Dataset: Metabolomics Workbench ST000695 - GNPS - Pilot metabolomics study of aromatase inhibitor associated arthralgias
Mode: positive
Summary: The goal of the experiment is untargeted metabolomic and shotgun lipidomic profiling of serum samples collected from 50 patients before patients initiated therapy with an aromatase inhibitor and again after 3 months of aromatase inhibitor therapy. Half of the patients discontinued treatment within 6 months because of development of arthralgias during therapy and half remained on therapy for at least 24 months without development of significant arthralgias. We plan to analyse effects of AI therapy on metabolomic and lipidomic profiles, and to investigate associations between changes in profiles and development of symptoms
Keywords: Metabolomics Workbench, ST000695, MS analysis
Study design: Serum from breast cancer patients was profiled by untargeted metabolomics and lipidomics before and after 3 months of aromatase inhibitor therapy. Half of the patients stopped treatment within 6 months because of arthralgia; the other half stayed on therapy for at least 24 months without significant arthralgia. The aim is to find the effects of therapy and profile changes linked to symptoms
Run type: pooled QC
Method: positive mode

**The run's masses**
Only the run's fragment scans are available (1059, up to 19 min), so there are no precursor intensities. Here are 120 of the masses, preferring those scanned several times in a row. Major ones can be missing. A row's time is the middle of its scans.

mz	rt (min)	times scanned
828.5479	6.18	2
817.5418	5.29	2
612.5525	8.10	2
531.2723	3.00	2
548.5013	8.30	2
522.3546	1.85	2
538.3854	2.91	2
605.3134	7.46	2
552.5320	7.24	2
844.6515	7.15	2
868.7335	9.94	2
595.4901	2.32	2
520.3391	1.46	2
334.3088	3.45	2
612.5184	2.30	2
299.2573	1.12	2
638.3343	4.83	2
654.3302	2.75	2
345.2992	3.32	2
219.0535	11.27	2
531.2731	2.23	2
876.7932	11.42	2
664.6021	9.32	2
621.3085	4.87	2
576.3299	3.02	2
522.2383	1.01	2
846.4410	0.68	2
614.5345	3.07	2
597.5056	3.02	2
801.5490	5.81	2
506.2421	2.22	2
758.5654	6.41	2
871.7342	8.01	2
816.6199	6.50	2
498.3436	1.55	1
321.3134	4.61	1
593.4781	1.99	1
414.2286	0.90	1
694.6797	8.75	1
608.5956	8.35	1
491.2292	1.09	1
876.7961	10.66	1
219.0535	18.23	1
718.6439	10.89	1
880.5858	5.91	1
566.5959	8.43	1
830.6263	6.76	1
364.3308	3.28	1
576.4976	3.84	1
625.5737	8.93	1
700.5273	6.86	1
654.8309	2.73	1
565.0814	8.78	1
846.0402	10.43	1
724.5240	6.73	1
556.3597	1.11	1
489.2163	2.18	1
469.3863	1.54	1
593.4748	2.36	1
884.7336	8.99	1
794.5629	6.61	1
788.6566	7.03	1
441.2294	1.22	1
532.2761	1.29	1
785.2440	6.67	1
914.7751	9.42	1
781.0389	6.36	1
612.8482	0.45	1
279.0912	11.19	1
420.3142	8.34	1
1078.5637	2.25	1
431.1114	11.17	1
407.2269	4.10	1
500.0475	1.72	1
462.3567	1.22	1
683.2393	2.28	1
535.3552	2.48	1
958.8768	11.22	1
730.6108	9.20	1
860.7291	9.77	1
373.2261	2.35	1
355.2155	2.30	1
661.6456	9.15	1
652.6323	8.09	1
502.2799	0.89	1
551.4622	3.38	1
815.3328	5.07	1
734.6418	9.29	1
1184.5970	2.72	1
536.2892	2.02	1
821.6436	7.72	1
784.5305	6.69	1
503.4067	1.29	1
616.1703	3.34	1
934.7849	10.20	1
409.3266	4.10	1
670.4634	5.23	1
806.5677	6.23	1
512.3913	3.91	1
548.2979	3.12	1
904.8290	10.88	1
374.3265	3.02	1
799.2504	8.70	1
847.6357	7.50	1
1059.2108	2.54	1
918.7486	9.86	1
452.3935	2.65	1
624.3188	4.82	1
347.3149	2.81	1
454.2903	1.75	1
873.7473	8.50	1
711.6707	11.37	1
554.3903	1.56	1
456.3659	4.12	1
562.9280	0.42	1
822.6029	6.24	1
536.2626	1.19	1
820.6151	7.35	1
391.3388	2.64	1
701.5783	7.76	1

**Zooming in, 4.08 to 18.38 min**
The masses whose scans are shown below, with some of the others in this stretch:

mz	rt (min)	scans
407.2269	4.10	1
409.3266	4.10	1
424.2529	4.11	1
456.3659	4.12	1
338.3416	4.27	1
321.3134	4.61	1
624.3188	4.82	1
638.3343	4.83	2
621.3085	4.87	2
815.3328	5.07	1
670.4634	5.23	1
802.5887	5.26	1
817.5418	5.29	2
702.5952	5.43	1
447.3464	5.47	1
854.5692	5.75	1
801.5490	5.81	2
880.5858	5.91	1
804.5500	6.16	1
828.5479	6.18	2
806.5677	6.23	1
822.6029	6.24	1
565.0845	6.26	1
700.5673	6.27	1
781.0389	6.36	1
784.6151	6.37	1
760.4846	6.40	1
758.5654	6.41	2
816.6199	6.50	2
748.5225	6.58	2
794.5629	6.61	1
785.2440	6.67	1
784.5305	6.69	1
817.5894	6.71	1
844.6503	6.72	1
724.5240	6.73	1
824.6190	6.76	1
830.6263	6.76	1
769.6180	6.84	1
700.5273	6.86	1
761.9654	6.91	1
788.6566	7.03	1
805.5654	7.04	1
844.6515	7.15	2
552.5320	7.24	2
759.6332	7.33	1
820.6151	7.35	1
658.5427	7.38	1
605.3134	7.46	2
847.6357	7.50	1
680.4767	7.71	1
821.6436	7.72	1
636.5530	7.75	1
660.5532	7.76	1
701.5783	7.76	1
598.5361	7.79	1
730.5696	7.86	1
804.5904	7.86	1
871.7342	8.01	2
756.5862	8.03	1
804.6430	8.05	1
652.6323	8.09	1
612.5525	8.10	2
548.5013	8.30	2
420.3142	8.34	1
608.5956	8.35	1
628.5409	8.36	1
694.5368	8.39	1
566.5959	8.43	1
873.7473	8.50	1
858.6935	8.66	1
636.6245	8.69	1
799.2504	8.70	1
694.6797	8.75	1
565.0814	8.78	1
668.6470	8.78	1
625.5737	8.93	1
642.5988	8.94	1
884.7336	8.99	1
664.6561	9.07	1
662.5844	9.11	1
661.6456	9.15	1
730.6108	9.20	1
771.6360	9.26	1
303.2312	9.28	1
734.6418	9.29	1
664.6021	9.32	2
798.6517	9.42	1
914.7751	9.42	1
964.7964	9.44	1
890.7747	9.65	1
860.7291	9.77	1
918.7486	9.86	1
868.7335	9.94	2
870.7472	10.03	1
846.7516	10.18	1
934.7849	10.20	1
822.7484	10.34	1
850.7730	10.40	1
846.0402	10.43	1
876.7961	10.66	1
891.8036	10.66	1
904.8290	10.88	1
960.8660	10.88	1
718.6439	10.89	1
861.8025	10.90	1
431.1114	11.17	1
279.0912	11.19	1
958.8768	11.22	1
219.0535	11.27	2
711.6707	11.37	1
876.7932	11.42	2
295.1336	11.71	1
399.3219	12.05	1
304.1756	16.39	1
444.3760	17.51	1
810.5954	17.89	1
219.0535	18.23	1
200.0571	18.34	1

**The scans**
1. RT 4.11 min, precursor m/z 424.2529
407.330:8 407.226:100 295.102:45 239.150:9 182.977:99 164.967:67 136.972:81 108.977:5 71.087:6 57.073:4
C20H42NO4S2+; most likely C20H38O4S2 as [M+NH4]+. No structure assigned. (p = 0.95).
Assigned peaks:
  71.087 = C5H11+
  108.977 = C2H5OS2+
  136.972 = C3H5O2S2+
  164.967 = C4H5O3S2+
  182.977 = C4H7O4S2+
  295.102 = C12H23O4S2+
  407.226 = C20H39O4S2+ (NH3 lost)
Possible structures for C20H38O4S2 [M+NH4]+ (probability):
  CCCCC(CC)COC(=O)CSSCC(=O)OCC(CC)CCCC 0.29
  CC(C)CCCCCOC(=O)CSSCC(=O)OCCCCCC(C)C 0.14
  octyl 2-[(2-octoxy-2-oxoethyl)disulfanyl]acetate, CCCCCCCCOC(=O)CSSCC(=O)OCCCCCCCC 0.07
  CCCCC(C)CCOC(=O)CSSCC(=O)OCCC(C)CCCC 0.04
  CC(C)CCC(C)COC(=O)CSSCC(=O)OCC(C)CCC(C)C 0.03
  not listed 0.43

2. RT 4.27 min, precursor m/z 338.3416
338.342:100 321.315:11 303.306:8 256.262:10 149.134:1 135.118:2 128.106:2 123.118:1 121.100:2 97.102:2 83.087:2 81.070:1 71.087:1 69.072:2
C22H44NO+; most likely C22H43NO as [M+H]+. No structure assigned. (p = 0.95).
Assigned peaks:
  71.087 = C5H11+
  81.070 = C6H9+
  83.087 = C6H11+
  97.102 = C7H13+
  121.100 = C9H13+
  123.118 = C9H15+
  128.106 = C7H14NO+
  135.118 = C10H15+
  149.134 = C11H17+
  256.262 = C16H34NO+ (C6H10 lost)
  303.306 = C22H39+ (H2O + NH3 lost)
  321.315 = C22H41O+ (NH3 lost)
  338.342 = C22H44NO+ (precursor)

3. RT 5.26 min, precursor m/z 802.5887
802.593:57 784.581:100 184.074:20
Tentatively the lipid PC 36:2;O (C44H84NO9P, [M+H]+). A better scan would help confirm this. (p = 0.71).
Assigned peaks:
  184.074 = C5H15NO4P+
  784.581 = C44H83NO8P+ (H2O lost)
  802.593 = C44H85NO9P+ (precursor)

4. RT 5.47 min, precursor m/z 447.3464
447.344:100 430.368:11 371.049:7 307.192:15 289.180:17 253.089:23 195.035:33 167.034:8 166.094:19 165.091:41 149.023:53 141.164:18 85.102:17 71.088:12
C28H47O4+; most likely C28H46O4 as [M+H]+. No structure assigned. (p = 0.81).
Assigned peaks:
  85.102 = C6H13+
  141.164 = C10H21+
  149.023 = C8H5O3+
  165.091 = C10H13O2+
  167.034 = C8H7O4+
  289.180 = C18H25O3+
  307.192 = C18H27O4+
  447.344 = C28H47O4+ (precursor)

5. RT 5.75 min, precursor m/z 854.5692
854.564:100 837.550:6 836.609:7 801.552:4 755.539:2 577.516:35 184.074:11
The ion is best explained as C43H85NO13P+.
Assigned peaks:
  184.074 = C5H15NO4P+
  801.552 = C40H82O13P+ (C3H3N lost)
  837.550 = C43H82O13P+ (NH3 lost)

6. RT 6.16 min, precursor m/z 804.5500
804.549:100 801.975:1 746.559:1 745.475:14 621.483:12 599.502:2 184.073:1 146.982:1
C44H80NNaO8P+; most likely C44H80NO8P as [M+Na]+. No structure assigned. (p = 0.91).
Assigned peaks:
  146.982 = C2H5NaO4P+
  745.475 = C41H71NaO8P+ (C3H9N lost)
  804.549 = C44H80NNaO8P+ (precursor)

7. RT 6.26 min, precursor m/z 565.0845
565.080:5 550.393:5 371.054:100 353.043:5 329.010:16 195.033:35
Ranked ion formulas (unconfirmed): C21H27O14P2+ 0.17. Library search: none.

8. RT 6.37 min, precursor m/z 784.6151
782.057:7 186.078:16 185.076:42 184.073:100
The ion is best explained as C45H87NO7P+.
Assigned peaks:
  184.073 = C5H15NO4P+

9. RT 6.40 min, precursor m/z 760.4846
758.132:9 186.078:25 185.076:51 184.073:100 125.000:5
Ion formula probably C41H72NNaO8P+. (p = 0.87)

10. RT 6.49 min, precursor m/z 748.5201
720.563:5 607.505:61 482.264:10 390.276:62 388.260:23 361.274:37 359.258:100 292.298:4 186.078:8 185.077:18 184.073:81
Ion formula C43H75NO7P+; adduct and structure open. (p = 1.00). Likely class: Glycerophospholipids.
Assigned peaks:
  184.073 = C5H15NO4P+
  292.298 = C20H38N+
  359.258 = C23H35O3+
  361.274 = C23H37O3+
  388.260 = C20H39NO4P+
  482.264 = C25H41NO6P+

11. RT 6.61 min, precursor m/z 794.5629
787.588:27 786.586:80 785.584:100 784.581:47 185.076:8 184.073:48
Ion formula C45H81NO8P+; adduct and structure open. Some main peaks are unassigned, so the spectrum may be mixed.

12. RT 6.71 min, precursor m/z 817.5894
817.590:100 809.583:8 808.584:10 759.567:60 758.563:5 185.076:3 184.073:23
Tentatively the lipid PC O-40:8 (C48H82NO7P, [M+H]+). What was isolated is the M+1 isotope of that ion. (p = 0.57)

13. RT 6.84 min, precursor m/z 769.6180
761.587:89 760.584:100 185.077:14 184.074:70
The ion is best explained as C44H86N2O6P+.
Assigned peaks:
  184.074 = C5H15NO4P+

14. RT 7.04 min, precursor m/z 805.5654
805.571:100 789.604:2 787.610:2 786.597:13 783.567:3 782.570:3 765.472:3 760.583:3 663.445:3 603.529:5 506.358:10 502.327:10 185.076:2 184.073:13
Ion formula probably C42H82N2O10P+. Another ion of the same compound would help confirm this. (p = 0.62).
Assigned peaks:
  184.073 = C5H15NO4P+
  506.358 = C26H53NO6P+
  805.571 = C42H82N2O10P+ (precursor)

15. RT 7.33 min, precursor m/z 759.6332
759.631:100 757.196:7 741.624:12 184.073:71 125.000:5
Level 3: SM 38:1;O2 | C43H87N2O6P | [M+H]+.
Assigned peaks:
  125.000 = C2H6O4P+
  184.073 = C5H15NO4P+
  741.624 = C43H86N2O5P+ (H2O lost)
  759.631 = C43H88N2O6P+ (precursor)

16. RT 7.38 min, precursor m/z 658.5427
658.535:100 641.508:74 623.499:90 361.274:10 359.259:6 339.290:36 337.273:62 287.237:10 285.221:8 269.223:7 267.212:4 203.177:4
Ion formula probably C41H72NO5+.
Assigned peaks:
  267.212 = C20H27+
  285.221 = C20H29O+
  287.237 = C20H31O+
  337.273 = C21H37O3+
  339.290 = C21H39O3+
  359.259 = C23H35O3+
  361.274 = C23H37O3+
  623.499 = C41H67O4+ (H2O + NH3 lost)
  658.535 = C41H72NO5+ (precursor)

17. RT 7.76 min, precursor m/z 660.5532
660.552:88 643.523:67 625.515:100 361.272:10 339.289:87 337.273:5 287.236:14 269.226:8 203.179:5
Ion formula C41H74NO5+; adduct and structure open. (p = 1.00).
Assigned peaks:
  203.179 = C15H23+
  269.226 = C20H29+
  287.236 = C20H31O+
  337.273 = C21H37O3+
  339.289 = C21H39O3+
  361.272 = C23H37O3+
  625.515 = C41H69O4+ (H2O + NH3 lost)
  660.552 = C41H74NO5+ (precursor)

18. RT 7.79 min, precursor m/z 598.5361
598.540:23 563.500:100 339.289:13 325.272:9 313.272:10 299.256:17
C36H72NO5+; most likely C36H68O5 as [M+NH4]+. No structure assigned. (p = 1.00).
Assigned peaks:
  299.256 = C18H35O3+
  313.272 = C19H37O3+
  325.272 = C20H37O3+
  339.289 = C21H39O3+
  563.500 = C36H67O4+ (H2O + NH3 lost)
  598.540 = C36H72NO5+ (precursor)

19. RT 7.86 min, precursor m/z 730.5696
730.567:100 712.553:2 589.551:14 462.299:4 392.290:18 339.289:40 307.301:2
[M+H]+ of C41H80NO7P. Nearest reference: PE O-36:2; the fit is partial. Only the total of carbons and double bonds is known.
Assigned peaks:
  339.289 = C21H39O3+
  392.290 = C20H43NO4P+
  462.299 = C23H45NO6P+
  730.567 = C41H81NO7P+ (precursor)

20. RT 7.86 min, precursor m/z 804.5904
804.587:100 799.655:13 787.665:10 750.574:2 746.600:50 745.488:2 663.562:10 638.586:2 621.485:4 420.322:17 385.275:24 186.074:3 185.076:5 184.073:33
Ion formula C47H83NO7P+; adduct and structure open. (p = 0.99). Likely class: Glycerophospholipids.
Assigned peaks:
  184.073 = C5H15NO4P+
  420.322 = C22H47NO4P+
  638.586 = C43H76NO2+
  750.574 = C44H81NO6P+ (C3H2O lost)
  804.587 = C47H83NO7P+ (precursor)

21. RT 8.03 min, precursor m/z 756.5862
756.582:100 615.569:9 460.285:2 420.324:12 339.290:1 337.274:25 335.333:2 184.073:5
The ion is best explained as C43H83NO7P+.
Assigned peaks:
  184.073 = C5H15NO4P+
  335.333 = C23H43O+
  337.274 = C21H37O3+
  339.290 = C21H39O3+
  420.324 = C22H47NO4P+
  460.285 = C23H43NO6P+
  615.569 = C41H75O3+
  756.582 = C43H83NO7P+ (precursor)

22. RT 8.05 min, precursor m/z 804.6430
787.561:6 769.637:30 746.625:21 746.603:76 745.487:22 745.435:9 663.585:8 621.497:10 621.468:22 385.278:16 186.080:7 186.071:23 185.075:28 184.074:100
phosphatidylcholine; PC 37:0; C45H90NO8P; [M+H]+.
Assigned peaks:
  184.074 = C5H15NO4P+
  663.585 = C42H80O3P+
  746.603 = C42H85NO7P+ (C3H6O lost)

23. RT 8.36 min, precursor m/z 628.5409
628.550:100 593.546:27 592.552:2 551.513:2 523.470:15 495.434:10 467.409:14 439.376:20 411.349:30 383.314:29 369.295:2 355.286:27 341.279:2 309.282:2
C37H74NO6+; most likely C37H70O6 as [M+NH4]+. No structure assigned. (p = 0.96).
Assigned peaks:
  355.286 = C21H39O4+
  383.314 = C23H43O4+
  411.349 = C25H47O4+
  439.376 = C27H51O4+
  467.409 = C29H55O4+
  523.470 = C33H63O4+
  628.550 = C37H74NO6+ (precursor)

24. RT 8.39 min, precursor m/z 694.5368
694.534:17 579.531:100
Ion formula C37H77NO8P+; adduct and structure open.

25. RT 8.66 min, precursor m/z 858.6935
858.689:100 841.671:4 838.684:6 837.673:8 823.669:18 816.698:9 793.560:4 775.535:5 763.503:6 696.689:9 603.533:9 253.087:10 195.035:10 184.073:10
PC 41:1, C49H96NO8P, [M+H]+; phosphatidylcholine by its class-specific fragments. Only the total of carbons and double bonds is known.
Assigned peaks:
  184.073 = C5H15NO4P+
  253.087 = C16H13O3+
  603.533 = C39H71O4+
  696.689 = C44H90NO4+
  841.671 = C49H94O8P+ (NH3 lost)
  858.689 = C49H97NO8P+ (precursor)

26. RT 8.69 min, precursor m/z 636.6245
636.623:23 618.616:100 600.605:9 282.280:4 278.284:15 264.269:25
C41H82NO3+; most likely C41H81NO3 as [M+H]+. No structure assigned. (p = 0.99).
Assigned peaks:
  264.269 = C18H34N+
  278.284 = C19H36N+
  282.280 = C18H36NO+
  600.605 = C41H78NO+ (2 H2O lost)
  618.616 = C41H80NO2+ (H2O lost)
  636.623 = C41H82NO3+ (precursor)

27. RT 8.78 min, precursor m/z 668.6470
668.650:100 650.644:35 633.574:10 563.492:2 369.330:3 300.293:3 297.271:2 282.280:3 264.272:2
Mass differences fit H2O to 650.644. Ranked ion formulas (unconfirmed): C42H86NO4+ 0.09. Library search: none.

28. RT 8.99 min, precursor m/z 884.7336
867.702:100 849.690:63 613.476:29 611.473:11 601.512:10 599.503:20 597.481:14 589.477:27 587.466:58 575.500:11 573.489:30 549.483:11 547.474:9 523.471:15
C55H98NO7+; most likely C55H94O7 as [M+NH4]+. No structure assigned. (p = 0.95). Likely class: Glycerolipids.
Assigned peaks:
  523.471 = C33H63O4+
  547.474 = C35H63O4+
  573.489 = C37H65O4+
  575.500 = C37H67O4+
  587.466 = C37H63O5+
  599.503 = C39H67O4+
  611.473 = C39H63O5+
  867.702 = C55H95O7+ (NH3 lost)

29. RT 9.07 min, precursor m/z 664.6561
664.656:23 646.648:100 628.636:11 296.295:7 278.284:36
Ion formula C43H86NO3+; adduct and structure open. (p = 1.00).
Assigned peaks:
  278.284 = C19H36N+
  296.295 = C19H38NO+
  628.636 = C43H82NO+ (2 H2O lost)
  646.648 = C43H84NO2+ (H2O lost)
  664.656 = C43H86NO3+ (precursor)

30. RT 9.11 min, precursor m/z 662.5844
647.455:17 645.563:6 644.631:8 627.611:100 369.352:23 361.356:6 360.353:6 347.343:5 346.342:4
Ion formula C45H76NO2+; adduct and structure open. Another ion of the same compound would help confirm this. Some main peaks are unassigned, so the spectrum may be mixed.

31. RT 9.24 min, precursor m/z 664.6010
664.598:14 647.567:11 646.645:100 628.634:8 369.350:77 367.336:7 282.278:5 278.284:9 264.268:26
Ion formula C45H78NO2+; adduct and structure open.

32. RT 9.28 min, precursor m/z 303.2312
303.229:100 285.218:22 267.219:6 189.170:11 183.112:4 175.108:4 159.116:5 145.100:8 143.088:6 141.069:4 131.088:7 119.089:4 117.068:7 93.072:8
Ion formula C20H31O2+; adduct and structure open.

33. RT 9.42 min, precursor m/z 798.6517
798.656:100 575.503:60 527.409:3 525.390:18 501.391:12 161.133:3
Ion formula probably C50H88NO6+.
Assigned peaks:
  161.133 = C12H17+
  501.391 = C32H53O4+
  525.390 = C34H53O4+
  527.409 = C34H55O4+
  575.503 = C37H67O4+
  798.656 = C50H88NO6+ (precursor)

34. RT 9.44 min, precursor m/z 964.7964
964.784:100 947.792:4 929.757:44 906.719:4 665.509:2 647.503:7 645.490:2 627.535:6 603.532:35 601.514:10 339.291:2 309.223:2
Ion formula probably C61H106NO7+.
Assigned peaks:
  309.223 = C22H29O+
  339.291 = C21H39O3+
  601.514 = C39H69O4+
  603.532 = C39H71O4+
  627.535 = C41H71O4+
  647.503 = C43H67O4+
  665.509 = C43H69O5+
  906.719 = C57H96NO7+ (C4H10 lost)
  929.757 = C61H101O6+ (H2O + NH3 lost)

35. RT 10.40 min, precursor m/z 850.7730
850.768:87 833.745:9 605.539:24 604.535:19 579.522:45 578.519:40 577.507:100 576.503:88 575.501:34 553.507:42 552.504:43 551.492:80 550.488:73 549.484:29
Ion formula probably C53H102NO6+. What was isolated is the M+2 isotope of that ion. (p = 0.75)

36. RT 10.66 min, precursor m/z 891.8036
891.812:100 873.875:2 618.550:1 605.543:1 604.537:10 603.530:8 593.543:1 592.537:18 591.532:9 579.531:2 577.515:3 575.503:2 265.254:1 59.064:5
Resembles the [M+NH4]+ spectrum of TG 53:2 (m/z 890.8171); the precursor differs by +N -CH. Ion C55H107N2O6+, neutral C55H103NO6. The formula is firmer than the structure.
Assigned peaks:
  265.254 = C18H33O+
  618.550 = C39H72NO4+
  891.812 = C55H107N2O6+ (precursor)

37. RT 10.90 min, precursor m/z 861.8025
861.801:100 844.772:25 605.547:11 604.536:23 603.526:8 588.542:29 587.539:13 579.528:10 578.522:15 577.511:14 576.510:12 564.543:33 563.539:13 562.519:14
Ion formula probably C55H106NO5+. What was isolated is the M+1 isotope of that ion. (p = 0.83)

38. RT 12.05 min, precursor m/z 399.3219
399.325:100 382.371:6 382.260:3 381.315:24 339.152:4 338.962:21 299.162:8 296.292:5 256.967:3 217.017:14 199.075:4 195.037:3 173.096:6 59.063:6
Ion formula probably C27H43O2+. The call may need more than this one scan.

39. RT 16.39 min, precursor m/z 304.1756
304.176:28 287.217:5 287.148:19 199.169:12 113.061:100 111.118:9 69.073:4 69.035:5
Ion formula probably C15H22N5O2+. The call may need more than this one scan. (p = 0.75).
Assigned peaks:
  111.118 = C8H15+
  113.061 = C6H9O2+
  287.148 = C15H19N4O2+ (NH3 lost)
  304.176 = C15H22N5O2+ (precursor)
Possible structures for C15H21N5O2 [M+H]+ (probability):
  N=C(N)NCCCC1NC(=O)C(Cc2ccccc2)NC1=O 0.48
  not listed 0.52

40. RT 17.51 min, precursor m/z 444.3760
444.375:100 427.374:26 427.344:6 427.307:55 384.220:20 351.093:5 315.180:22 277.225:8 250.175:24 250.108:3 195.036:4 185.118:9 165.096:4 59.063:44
No confident formula. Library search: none.

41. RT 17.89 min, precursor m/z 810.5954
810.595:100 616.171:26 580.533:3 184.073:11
Ion formula probably C46H85NO8P+.

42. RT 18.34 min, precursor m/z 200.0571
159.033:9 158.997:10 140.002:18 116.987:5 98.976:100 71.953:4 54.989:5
Probably not a sample metabolite as such: calcium adduct ion, CaC7H14NO3+. (p = 0.58)

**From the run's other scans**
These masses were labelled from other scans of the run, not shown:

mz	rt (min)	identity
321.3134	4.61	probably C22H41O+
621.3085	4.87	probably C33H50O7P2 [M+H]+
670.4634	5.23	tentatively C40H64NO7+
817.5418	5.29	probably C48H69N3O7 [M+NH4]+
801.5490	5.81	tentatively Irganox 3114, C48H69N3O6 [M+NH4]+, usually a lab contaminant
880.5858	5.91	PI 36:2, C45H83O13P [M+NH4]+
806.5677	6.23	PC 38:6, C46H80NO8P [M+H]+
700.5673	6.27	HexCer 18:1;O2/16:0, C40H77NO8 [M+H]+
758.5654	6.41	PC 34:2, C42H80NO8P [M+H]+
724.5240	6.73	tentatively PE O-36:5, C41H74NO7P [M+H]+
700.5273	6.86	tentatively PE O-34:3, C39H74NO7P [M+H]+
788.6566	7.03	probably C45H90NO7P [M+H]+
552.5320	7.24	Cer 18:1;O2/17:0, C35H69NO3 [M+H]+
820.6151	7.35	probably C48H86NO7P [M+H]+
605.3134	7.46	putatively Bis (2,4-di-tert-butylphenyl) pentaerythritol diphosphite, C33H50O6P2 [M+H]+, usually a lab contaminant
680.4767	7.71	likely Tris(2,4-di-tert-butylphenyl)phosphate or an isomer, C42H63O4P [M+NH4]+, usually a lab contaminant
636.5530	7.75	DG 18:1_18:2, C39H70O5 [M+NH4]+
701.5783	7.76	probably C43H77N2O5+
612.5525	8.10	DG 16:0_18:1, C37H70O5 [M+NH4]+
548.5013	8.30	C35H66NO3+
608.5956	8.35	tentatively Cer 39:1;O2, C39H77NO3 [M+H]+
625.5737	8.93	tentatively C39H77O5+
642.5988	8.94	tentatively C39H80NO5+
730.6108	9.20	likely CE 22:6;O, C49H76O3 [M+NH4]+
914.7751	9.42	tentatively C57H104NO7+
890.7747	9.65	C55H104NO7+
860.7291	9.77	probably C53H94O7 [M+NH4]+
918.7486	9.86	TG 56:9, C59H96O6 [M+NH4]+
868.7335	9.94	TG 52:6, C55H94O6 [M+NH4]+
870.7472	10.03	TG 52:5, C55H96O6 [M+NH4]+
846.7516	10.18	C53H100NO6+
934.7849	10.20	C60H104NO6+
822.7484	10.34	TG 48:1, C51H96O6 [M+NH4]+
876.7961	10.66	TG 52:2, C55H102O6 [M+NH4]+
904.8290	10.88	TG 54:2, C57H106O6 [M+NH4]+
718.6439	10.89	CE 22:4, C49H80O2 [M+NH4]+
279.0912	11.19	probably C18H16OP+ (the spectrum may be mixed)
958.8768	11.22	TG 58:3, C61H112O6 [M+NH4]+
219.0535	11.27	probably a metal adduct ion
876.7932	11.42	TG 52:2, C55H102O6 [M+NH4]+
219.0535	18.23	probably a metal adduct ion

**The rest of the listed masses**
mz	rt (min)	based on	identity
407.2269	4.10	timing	probably [M+H]+ of the molecule that gives 424.2529 (C20H38O4S2)
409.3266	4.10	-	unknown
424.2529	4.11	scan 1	probably C20H38O4S2 [M+NH4]+
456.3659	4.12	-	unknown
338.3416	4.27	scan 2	probably C22H43NO [M+H]+
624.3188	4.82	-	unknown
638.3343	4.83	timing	probably [M+NH4]+ of the molecule that gives 621.3085 (C33H50O7P2)
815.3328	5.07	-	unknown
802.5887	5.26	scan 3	tentatively PC 36:2;O, C44H84NO9P [M+H]+
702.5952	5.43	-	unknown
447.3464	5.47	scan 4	probably C28H46O4 [M+H]+
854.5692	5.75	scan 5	C43H85NO13P+
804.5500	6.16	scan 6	probably C44H80NO8P [M+Na]+
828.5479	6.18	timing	probably [M+Na]+ of the molecule that gives 806.5677 (PC 38:6)
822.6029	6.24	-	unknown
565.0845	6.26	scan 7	unknown
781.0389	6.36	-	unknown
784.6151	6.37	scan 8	C45H87NO7P+
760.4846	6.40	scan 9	tentatively C41H72NNaO8P+
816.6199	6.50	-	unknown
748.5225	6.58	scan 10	C43H75NO7P+
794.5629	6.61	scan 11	probably C45H81NO8P+ (the spectrum may be mixed)
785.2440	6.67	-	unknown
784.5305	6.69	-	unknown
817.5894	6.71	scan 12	perhaps an isotope peak of C48H83NO7P+
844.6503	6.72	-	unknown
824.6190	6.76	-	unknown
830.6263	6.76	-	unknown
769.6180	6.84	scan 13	C44H86N2O6P+
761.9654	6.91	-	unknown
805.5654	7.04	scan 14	tentatively C42H82N2O10P+
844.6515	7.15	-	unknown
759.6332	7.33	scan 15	SM 38:1;O2, C43H87N2O6P [M+H]+
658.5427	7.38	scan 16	tentatively C41H72NO5+
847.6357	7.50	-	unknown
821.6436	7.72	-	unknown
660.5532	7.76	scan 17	C41H74NO5+
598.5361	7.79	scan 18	probably C36H68O5 [M+NH4]+
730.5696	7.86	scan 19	tentatively PE O-36:2 or an isomer, C41H80NO7P [M+H]+
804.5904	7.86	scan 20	C47H83NO7P+
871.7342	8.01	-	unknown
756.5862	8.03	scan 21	C43H83NO7P+
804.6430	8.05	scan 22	PC 37:0, C45H90NO8P [M+H]+
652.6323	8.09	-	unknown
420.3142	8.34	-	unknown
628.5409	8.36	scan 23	probably C37H70O6 [M+NH4]+
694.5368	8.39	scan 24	probably C37H77NO8P+
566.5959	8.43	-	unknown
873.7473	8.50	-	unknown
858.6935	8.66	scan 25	PC 41:1, C49H96NO8P [M+H]+
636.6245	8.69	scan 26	probably C41H81NO3 [M+H]+
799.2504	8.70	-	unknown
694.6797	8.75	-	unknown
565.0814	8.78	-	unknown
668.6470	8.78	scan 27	unknown
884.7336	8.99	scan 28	probably C55H94O7 [M+NH4]+
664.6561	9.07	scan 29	C43H86NO3+
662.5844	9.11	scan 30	probably C45H76NO2+ (the spectrum may be mixed)
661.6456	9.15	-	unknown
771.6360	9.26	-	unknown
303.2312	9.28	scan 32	probably C20H31O2+
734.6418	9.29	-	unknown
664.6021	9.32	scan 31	probably C45H78NO2+
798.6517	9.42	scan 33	tentatively C50H88NO6+
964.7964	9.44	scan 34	tentatively C61H106NO7+
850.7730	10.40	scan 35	perhaps an isotope peak of C53H102NO6+
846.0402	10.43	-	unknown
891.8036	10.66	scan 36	probably C55H103NO6 [M+NH4]+
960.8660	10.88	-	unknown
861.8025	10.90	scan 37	perhaps an isotope peak of C55H106NO5+
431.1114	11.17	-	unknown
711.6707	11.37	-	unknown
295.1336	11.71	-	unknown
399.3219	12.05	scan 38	tentatively C27H43O2+
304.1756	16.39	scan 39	tentatively C15H22N5O2+
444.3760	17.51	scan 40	unknown
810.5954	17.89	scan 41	tentatively C46H85NO8P+
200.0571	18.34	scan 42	probably a calcium adduct ion

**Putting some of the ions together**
- At 4.11 min, 2 masses probably come from one molecule, C20H38O4S2: 424.2529 [M+NH4]+ and 407.2269 [M+H]+.
- At 4.87 min, 2 masses probably come from one molecule, C33H50O7P2: 621.3085 [M+H]+ and 638.3343 [M+NH4]+.
- At 6.23 min, 2 masses probably come from one molecule, PC 38:6 (C46H80NO8P): 806.5677 [M+H]+ and 828.5479 [M+Na]+.